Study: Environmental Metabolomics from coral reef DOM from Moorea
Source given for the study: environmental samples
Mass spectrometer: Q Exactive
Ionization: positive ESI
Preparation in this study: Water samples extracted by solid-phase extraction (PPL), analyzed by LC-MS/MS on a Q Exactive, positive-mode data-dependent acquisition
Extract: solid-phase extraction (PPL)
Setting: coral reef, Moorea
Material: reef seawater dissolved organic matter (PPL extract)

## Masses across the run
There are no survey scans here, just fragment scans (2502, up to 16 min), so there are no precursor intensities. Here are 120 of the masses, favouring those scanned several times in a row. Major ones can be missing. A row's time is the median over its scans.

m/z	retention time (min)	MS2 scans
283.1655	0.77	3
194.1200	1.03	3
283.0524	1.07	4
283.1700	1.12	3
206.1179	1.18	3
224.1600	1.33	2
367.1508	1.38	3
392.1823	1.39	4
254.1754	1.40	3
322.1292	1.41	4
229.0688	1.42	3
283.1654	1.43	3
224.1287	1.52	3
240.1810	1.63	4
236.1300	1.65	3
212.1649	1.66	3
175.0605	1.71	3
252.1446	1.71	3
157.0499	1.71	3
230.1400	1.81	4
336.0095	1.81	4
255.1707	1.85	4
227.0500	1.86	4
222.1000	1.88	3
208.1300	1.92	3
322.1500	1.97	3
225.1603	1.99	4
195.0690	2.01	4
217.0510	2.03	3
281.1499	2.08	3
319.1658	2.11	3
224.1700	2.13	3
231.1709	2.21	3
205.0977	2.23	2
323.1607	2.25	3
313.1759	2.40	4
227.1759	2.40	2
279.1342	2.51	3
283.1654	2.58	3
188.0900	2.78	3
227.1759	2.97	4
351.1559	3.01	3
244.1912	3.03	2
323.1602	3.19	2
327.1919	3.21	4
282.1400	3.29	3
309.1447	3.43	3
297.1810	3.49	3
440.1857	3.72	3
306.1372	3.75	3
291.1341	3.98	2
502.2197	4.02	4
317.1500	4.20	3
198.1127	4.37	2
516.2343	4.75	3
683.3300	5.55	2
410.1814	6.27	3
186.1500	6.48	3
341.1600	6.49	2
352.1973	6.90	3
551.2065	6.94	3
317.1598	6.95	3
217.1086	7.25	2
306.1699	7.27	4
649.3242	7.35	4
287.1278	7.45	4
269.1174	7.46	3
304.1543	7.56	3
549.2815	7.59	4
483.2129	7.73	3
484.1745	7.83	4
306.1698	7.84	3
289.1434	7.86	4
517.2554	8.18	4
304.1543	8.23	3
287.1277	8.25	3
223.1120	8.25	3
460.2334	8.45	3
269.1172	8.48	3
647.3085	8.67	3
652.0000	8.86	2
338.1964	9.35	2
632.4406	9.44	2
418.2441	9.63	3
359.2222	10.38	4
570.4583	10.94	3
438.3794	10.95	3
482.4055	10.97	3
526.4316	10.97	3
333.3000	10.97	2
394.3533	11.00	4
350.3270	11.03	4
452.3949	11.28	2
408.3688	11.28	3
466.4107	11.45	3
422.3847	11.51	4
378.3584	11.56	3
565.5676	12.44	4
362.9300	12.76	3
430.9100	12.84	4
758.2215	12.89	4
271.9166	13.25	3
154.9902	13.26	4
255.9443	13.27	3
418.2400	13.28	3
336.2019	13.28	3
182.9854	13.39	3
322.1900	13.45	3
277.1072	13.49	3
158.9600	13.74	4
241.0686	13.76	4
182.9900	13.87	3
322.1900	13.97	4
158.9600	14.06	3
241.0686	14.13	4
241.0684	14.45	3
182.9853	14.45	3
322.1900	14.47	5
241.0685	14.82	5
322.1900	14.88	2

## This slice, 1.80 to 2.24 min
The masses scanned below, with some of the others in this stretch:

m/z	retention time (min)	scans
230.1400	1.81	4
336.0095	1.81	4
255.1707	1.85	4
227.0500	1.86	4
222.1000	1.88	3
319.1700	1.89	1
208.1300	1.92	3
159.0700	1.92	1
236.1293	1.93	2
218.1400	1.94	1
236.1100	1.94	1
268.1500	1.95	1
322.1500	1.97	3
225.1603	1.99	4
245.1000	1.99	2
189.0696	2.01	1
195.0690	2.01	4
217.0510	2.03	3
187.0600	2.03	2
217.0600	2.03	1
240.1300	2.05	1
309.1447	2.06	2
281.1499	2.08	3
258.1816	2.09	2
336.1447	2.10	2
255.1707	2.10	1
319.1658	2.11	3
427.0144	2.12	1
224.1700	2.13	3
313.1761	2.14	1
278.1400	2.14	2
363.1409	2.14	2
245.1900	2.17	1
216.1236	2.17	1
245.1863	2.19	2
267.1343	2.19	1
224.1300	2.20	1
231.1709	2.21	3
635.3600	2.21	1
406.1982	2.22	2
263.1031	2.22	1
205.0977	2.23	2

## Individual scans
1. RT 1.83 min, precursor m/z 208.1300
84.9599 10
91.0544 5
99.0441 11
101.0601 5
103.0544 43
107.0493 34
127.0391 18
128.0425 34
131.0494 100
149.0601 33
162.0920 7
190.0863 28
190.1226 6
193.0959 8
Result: By mass alone: 101.0601 C5H9O2+, 99.0441 C5H7O2+. No confident formula. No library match.

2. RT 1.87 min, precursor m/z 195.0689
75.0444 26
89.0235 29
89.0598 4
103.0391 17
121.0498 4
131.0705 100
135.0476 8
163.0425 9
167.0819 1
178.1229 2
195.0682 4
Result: C7H15O4S+; most likely C7H14O4S as [M+H]+. No structure assigned.
Peak formulas, by exact mass:
75.0444 C3H7O2+
89.0235 C3H5O3+
89.0598 C4H9O2+
103.0391 C4H7O3+ loss of C3H8OS
131.0705 C6H11O3+ loss of CH4OS
135.0476 C5H11O2S+ loss of C2H4O2
163.0425 C6H11O3S+ loss of CH4O
195.0682 C7H15O4S+ precursor

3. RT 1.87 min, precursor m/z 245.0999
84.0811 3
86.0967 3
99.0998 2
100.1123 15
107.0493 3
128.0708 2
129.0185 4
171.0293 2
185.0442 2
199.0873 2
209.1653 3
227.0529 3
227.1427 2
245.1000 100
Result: By mass alone: 171.0293 C7H7O5+, 128.0708 C6H10NO2+, 107.0493 C7H7O+, 86.0967 C5H12N+, 84.0811 C5H10N+. No confident formula. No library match.

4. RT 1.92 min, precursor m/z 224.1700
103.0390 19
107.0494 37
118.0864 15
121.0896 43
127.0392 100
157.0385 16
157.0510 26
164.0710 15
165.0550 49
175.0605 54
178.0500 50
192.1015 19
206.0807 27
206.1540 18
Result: No confident formula. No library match.

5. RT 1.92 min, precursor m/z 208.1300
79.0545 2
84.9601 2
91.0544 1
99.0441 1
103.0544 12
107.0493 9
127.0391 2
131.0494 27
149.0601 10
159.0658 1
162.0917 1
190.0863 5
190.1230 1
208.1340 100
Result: No confident formula. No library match.

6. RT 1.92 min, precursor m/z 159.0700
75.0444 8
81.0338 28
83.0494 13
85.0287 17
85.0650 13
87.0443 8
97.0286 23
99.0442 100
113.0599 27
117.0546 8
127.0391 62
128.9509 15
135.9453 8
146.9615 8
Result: Likely inorganic or metal-containing ion. This scan alone may not settle the call.

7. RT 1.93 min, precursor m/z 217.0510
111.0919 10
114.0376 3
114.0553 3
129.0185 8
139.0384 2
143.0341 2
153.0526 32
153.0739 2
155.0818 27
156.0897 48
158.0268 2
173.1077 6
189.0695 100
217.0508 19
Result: Appears at about the same time as scan 2, and the two masses fit one molecule, C7H14O4S, as [M+H]+ there and [M+Na]+ here. So this ion is probably C7H14NaO4S+.

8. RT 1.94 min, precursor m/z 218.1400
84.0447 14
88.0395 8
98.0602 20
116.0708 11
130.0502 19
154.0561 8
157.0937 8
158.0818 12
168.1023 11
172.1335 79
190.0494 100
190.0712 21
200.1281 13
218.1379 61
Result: Best ion formula, uncertain: C10H20NO4+. Likely class: Carboxylic acids and derivatives.
Peak formulas, by exact mass:
84.0447 C4H6NO+
88.0395 C3H6NO2+
98.0602 C5H8NO+
116.0708 C5H10NO2+
130.0502 C5H8NO3+ loss of C5H12O
158.0818 C7H12NO3+ loss of C3H8O
168.1023 C9H14NO2+
172.1335 C9H18NO2+ loss of CH2O2
200.1281 C10H18NO3+ loss of H2O
218.1379 C10H20NO4+ precursor

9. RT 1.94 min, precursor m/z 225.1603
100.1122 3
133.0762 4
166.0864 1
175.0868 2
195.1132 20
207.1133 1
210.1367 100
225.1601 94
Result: Best ion formula, uncertain: C12H21N2O2+.
Peak formulas, by exact mass:
195.1132 C10H15N2O2+ loss of C2H6
210.1367 C11H18N2O2+•
225.1601 C12H21N2O2+ precursor

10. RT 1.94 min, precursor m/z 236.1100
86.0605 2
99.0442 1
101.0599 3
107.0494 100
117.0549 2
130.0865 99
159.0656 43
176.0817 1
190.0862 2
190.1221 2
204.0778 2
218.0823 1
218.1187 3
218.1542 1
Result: By mass alone: 107.0494 C7H7O+. No confident formula. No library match.

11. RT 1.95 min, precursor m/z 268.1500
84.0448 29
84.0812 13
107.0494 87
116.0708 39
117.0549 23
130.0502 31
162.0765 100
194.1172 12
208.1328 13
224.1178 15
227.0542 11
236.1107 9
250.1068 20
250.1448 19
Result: By mass alone: 162.0765 C6H12NO4+, 117.0549 C5H9O3+, 116.0708 C5H10NO2+, 107.0494 C7H7O+, 84.0812 C5H10N+, 84.0448 C4H6NO+. No confident formula. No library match.

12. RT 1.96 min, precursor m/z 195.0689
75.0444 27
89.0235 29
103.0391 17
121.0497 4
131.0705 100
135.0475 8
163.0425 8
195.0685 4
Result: C7H15O4S+; most likely C7H14O4S as [M+H]+. No structure assigned.
Peak formulas, by exact mass:
75.0444 C3H7O2+
89.0235 C3H5O3+
103.0391 C4H7O3+ loss of C3H8OS
131.0705 C6H11O3+ loss of CH4OS
135.0475 C5H11O2S+ loss of C2H4O2
163.0425 C6H11O3S+ loss of CH4O
195.0685 C7H15O4S+ precursor

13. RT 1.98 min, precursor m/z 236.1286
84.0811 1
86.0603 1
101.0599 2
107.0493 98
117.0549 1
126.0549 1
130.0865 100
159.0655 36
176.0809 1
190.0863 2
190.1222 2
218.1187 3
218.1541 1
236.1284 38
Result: C13H18NO3+; most likely C13H17NO3 as [M+H]+. No structure assigned.
Peak formulas, by exact mass:
107.0493 C7H7O+
130.0865 C6H12NO2+
236.1284 C13H18NO3+ precursor

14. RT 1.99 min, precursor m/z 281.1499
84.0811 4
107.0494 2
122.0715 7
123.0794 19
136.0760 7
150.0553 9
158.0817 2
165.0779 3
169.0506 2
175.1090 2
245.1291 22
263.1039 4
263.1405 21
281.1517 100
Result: Losses from the precursor: H2O to 263.1405, 2 H2O to 245.1291. By mass alone: 158.0817 C7H12NO3+, 136.0760 C8H10NO+, 122.0715 C6H8N3+, 107.0494 C7H7O+, 84.0811 C5H10N+. No confident formula. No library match.

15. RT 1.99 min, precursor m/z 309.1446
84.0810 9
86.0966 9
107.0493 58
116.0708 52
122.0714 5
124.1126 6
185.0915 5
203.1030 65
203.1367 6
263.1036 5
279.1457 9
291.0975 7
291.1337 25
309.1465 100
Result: C15H21N2O5+; most likely C15H20N2O5 as [M+H]+. No structure assigned. Likely class: Carboxylic acids and derivatives.
Peak formulas, by exact mass:
84.0810 C5H10N+
86.0966 C5H12N+
107.0493 C7H7O+
116.0708 C5H10NO2+
124.1126 C8H14N+
185.0915 C8H13N2O3+
203.1030 C8H15N2O4+
263.1036 C13H15N2O4+ loss of C2H6O
291.1337 C15H19N2O4+ loss of H2O
309.1465 C15H21N2O5+ precursor

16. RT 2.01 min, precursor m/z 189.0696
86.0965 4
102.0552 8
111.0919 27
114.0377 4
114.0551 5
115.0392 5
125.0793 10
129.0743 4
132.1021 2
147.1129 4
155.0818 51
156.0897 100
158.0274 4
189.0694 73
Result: Best ion formula, uncertain: C7H13N2O2S+.
Peak formulas, by exact mass:
102.0552 C4H8NO2+ loss of C3H5NS
111.0919 C6H11N2+ loss of CH2O2S
114.0377 C5H8NS+ loss of C2H5NO2
114.0551 C5H8NO2+ loss of C2H5NS
155.0818 C7H11N2O2+ loss of H2S
158.0274 C6H8NO2S+ loss of CH5N
189.0694 C7H13N2O2S+ precursor

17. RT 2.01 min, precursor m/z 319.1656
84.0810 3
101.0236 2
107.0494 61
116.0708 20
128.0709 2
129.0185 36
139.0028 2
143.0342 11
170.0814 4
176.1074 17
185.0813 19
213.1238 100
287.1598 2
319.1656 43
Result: C17H23N2O4+; most likely C17H22N2O4 as [M+H]+. No structure assigned.
Peak formulas, by exact mass:
107.0494 C7H7O+
116.0708 C5H10NO2+
129.0185 C5H5O4+
143.0342 C6H7O4+
176.1074 C11H14NO+
185.0813 C9H13O4+
213.1238 C10H17N2O3+
319.1656 C17H23N2O4+ precursor

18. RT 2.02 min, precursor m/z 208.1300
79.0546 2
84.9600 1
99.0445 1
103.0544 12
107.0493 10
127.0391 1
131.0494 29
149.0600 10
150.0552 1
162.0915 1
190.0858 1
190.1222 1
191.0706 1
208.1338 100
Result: No confident formula. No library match.

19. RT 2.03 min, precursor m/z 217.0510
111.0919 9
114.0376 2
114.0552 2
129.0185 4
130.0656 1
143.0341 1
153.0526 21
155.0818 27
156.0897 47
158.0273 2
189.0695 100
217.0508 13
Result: Appears at about the same time as scan 2, and together they fit one molecule, C7H14O4S, as [M+H]+ there and [M+Na]+ here. So this ion is probably C7H14NaO4S+.

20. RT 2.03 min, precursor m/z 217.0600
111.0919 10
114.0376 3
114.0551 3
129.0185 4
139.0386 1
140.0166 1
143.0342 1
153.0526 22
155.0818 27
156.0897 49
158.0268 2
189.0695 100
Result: By mass alone: 155.0818 C7H11N2O2+. No confident formula. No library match.

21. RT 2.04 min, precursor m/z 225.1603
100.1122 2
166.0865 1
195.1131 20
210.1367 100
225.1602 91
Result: Best ion formula, uncertain: C12H21N2O2+.
Peak formulas, by exact mass:
195.1131 C10H15N2O2+ loss of C2H6
210.1367 C11H18N2O2+•
225.1602 C12H21N2O2+ precursor

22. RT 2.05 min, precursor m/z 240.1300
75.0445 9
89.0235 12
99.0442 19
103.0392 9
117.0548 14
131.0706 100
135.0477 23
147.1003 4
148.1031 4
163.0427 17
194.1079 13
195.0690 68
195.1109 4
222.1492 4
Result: No confident formula. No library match.

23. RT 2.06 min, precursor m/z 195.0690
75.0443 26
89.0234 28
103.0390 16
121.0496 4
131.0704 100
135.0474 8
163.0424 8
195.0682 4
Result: C7H15O4S+; most likely C7H14O4S as [M+H]+. No structure assigned.
Peak formulas, by exact mass:
75.0443 C3H7O2+
89.0234 C3H5O3+
103.0390 C4H7O3+ loss of C3H8OS
131.0704 C6H11O3+ loss of CH4OS
135.0474 C5H11O2S+ loss of C2H4O2
163.0424 C6H11O3S+ loss of CH4O
195.0682 C7H15O4S+ precursor

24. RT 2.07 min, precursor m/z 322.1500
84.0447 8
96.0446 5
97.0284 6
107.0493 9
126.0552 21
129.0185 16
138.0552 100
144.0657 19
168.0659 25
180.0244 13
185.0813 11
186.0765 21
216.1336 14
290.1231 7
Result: C13H24NO8+; most likely C13H23NO8 as [M+H]+. No structure assigned. Likely class: Organooxygen compounds.
Peak formulas, by exact mass:
84.0447 C4H6NO+
96.0446 C5H6NO+
97.0284 C5H5O2+
107.0493 C7H7O+
126.0552 C6H8NO2+
129.0185 C5H5O4+
138.0552 C7H8NO2+
144.0657 C6H10NO3+
168.0659 C8H10NO3+
185.0813 C9H13O4+
186.0765 C8H12NO4+
290.1231 C12H20NO7+ loss of CH4O

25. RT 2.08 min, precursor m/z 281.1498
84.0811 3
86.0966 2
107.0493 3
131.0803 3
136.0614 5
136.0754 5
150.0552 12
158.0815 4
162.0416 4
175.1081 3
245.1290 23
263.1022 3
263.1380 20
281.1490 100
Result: C14H21N2O4+; most likely C14H20N2O4 as [M+H]+. No structure assigned.
Peak formulas, by exact mass:
84.0811 C5H10N+
86.0966 C5H12N+
107.0493 C7H7O+
136.0614 C4H10NO4+
136.0754 C8H10NO+
150.0552 C8H8NO2+
158.0815 C7H12NO3+
162.0416 C8H6N2O2+•
175.1081 C7H15N2O3+
245.1290 C14H17N2O2+ loss of 2 H2O
281.1490 C14H21N2O4+ precursor

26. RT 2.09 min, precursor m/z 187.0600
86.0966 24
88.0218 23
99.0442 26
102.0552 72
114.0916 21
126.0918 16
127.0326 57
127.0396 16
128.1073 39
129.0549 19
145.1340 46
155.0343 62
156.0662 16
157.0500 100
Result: Losses from the precursor: CH2O to 157.0500, CH4O to 155.0343, C2H4O2 to 127.0396. By mass alone: 157.0500 C7H9O4+, 155.0343 C7H7O4+, 129.0549 C6H9O3+, 127.0396 C6H7O3+, 99.0442 C5H7O2+. No confident formula. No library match.

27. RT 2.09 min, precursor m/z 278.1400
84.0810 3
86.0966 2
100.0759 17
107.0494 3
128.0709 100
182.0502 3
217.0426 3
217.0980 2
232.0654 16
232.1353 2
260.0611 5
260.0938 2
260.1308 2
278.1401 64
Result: By mass alone: 128.0709 C6H10NO2+, 100.0759 C5H10NO+. No confident formula. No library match.

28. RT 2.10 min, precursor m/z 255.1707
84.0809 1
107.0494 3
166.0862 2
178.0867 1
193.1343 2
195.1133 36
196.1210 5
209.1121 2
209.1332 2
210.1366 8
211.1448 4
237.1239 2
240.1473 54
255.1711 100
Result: Best ion formula, uncertain: C13H23N2O3+.
Peak formulas, by exact mass:
107.0494 C7H7O+
166.0862 C9H12NO2+ loss of C4H11NO
195.1133 C10H15N2O2+ loss of C3H8O
210.1366 C11H18N2O2+•
211.1448 C11H19N2O2+ loss of C2H4O
240.1473 C12H20N2O3+•
255.1711 C13H23N2O3+ precursor

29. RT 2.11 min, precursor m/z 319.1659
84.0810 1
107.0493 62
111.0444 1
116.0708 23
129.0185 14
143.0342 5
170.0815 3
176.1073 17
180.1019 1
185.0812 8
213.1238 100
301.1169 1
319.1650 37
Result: C17H23N2O4+; most likely C17H22N2O4 as [M+H]+. No structure assigned.
Peak formulas, by exact mass:
107.0493 C7H7O+
116.0708 C5H10NO2+
129.0185 C5H5O4+
143.0342 C6H7O4+
176.1073 C11H14NO+
185.0812 C9H13O4+
213.1238 C10H17N2O3+
319.1650 C17H23N2O4+ precursor

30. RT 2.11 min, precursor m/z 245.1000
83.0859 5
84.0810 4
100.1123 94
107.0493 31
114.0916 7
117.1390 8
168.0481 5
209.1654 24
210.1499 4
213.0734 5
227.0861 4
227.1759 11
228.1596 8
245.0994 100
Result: By mass alone: 114.0916 C6H12NO+, 107.0493 C7H7O+, 83.0859 C6H11+. No confident formula. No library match.

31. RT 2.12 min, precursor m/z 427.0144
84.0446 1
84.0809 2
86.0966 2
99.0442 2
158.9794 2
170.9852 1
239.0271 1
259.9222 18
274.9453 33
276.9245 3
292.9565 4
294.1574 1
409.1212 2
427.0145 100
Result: By mass alone: 99.0442 C5H7O2+, 86.0966 C5H12N+, 84.0809 C5H10N+. Ranked ion formulas (unconfirmed): C11H16N4O8PS2+ 0.09. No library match.

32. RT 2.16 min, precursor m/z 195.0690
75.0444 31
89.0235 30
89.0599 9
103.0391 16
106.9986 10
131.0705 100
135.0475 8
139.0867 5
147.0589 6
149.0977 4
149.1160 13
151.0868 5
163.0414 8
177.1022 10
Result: C7H15O4S+; most likely C7H14O4S as [M+H]+. No structure assigned.
Peak formulas, by exact mass:
75.0444 C3H7O2+
89.0235 C3H5O3+
89.0599 C4H9O2+
103.0391 C4H7O3+ loss of C3H8OS
131.0705 C6H11O3+ loss of CH4OS
135.0475 C5H11O2S+ loss of C2H4O2

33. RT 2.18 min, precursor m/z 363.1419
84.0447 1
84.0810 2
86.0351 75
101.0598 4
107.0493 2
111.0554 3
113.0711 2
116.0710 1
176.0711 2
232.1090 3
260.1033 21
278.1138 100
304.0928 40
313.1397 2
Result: No confident formula. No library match.

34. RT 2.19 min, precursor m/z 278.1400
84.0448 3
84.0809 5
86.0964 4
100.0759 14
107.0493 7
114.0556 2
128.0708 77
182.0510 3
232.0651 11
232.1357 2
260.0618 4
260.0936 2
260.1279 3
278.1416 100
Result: By mass alone: 128.0708 C6H10NO2+, 107.0493 C7H7O+, 100.0759 C5H10NO+, 84.0809 C5H10N+. No confident formula. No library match.

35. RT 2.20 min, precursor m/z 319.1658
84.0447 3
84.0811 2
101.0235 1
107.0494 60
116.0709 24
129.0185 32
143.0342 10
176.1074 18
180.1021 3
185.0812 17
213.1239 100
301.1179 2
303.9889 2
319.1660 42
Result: C17H23N2O4+; most likely C17H22N2O4 as [M+H]+. No structure assigned.
Peak formulas, by exact mass:
107.0494 C7H7O+
116.0709 C5H10NO2+
129.0185 C5H5O4+
143.0342 C6H7O4+
176.1074 C11H14NO+
185.0812 C9H13O4+
213.1239 C10H17N2O3+
319.1660 C17H23N2O4+ precursor

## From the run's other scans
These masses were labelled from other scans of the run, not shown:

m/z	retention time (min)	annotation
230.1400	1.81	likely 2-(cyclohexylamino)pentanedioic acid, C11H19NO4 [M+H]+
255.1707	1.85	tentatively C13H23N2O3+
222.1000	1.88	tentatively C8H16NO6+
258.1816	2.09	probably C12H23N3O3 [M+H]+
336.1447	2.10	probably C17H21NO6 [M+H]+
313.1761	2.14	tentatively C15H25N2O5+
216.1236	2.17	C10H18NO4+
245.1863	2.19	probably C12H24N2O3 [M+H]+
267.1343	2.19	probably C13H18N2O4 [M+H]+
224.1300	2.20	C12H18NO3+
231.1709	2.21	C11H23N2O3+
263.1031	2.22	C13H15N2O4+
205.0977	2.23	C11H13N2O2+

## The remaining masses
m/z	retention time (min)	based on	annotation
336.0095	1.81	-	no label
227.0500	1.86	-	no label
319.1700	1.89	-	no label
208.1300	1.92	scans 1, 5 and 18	no label
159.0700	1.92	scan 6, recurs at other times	probably an inorganic or metal-containing ion (perhaps background, or a peak's tail)
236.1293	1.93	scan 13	probably C13H17NO3 [M+H]+
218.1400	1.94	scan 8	tentatively C10H20NO4+
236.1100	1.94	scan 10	no label
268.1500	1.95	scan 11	no label
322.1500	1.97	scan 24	probably C13H23NO8 [M+H]+
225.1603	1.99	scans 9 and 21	tentatively C12H21N2O2+
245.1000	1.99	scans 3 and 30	no label
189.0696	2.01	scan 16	tentatively C7H13N2O2S+
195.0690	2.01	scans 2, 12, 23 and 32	probably C7H14O4S [M+H]+
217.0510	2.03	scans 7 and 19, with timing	probably [M+Na]+ of the molecule that gives 195.0690 (C7H14O4S)
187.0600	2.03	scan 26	no label
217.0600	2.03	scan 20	no label
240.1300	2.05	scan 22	no label
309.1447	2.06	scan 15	probably C15H20N2O5 [M+H]+
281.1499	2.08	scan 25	probably C14H20N2O4 [M+H]+
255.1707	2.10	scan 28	tentatively C13H23N2O3+
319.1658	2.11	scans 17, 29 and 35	probably C17H22N2O4 [M+H]+
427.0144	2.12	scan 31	no label
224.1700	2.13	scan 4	no label
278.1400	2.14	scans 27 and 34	no label
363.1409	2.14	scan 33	no label
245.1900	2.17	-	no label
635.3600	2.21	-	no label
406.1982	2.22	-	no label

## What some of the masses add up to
- At 2.01 min, 2 masses probably come from one molecule, C7H14O4S: 195.0690 [M+H]+ and 217.0510 [M+Na]+.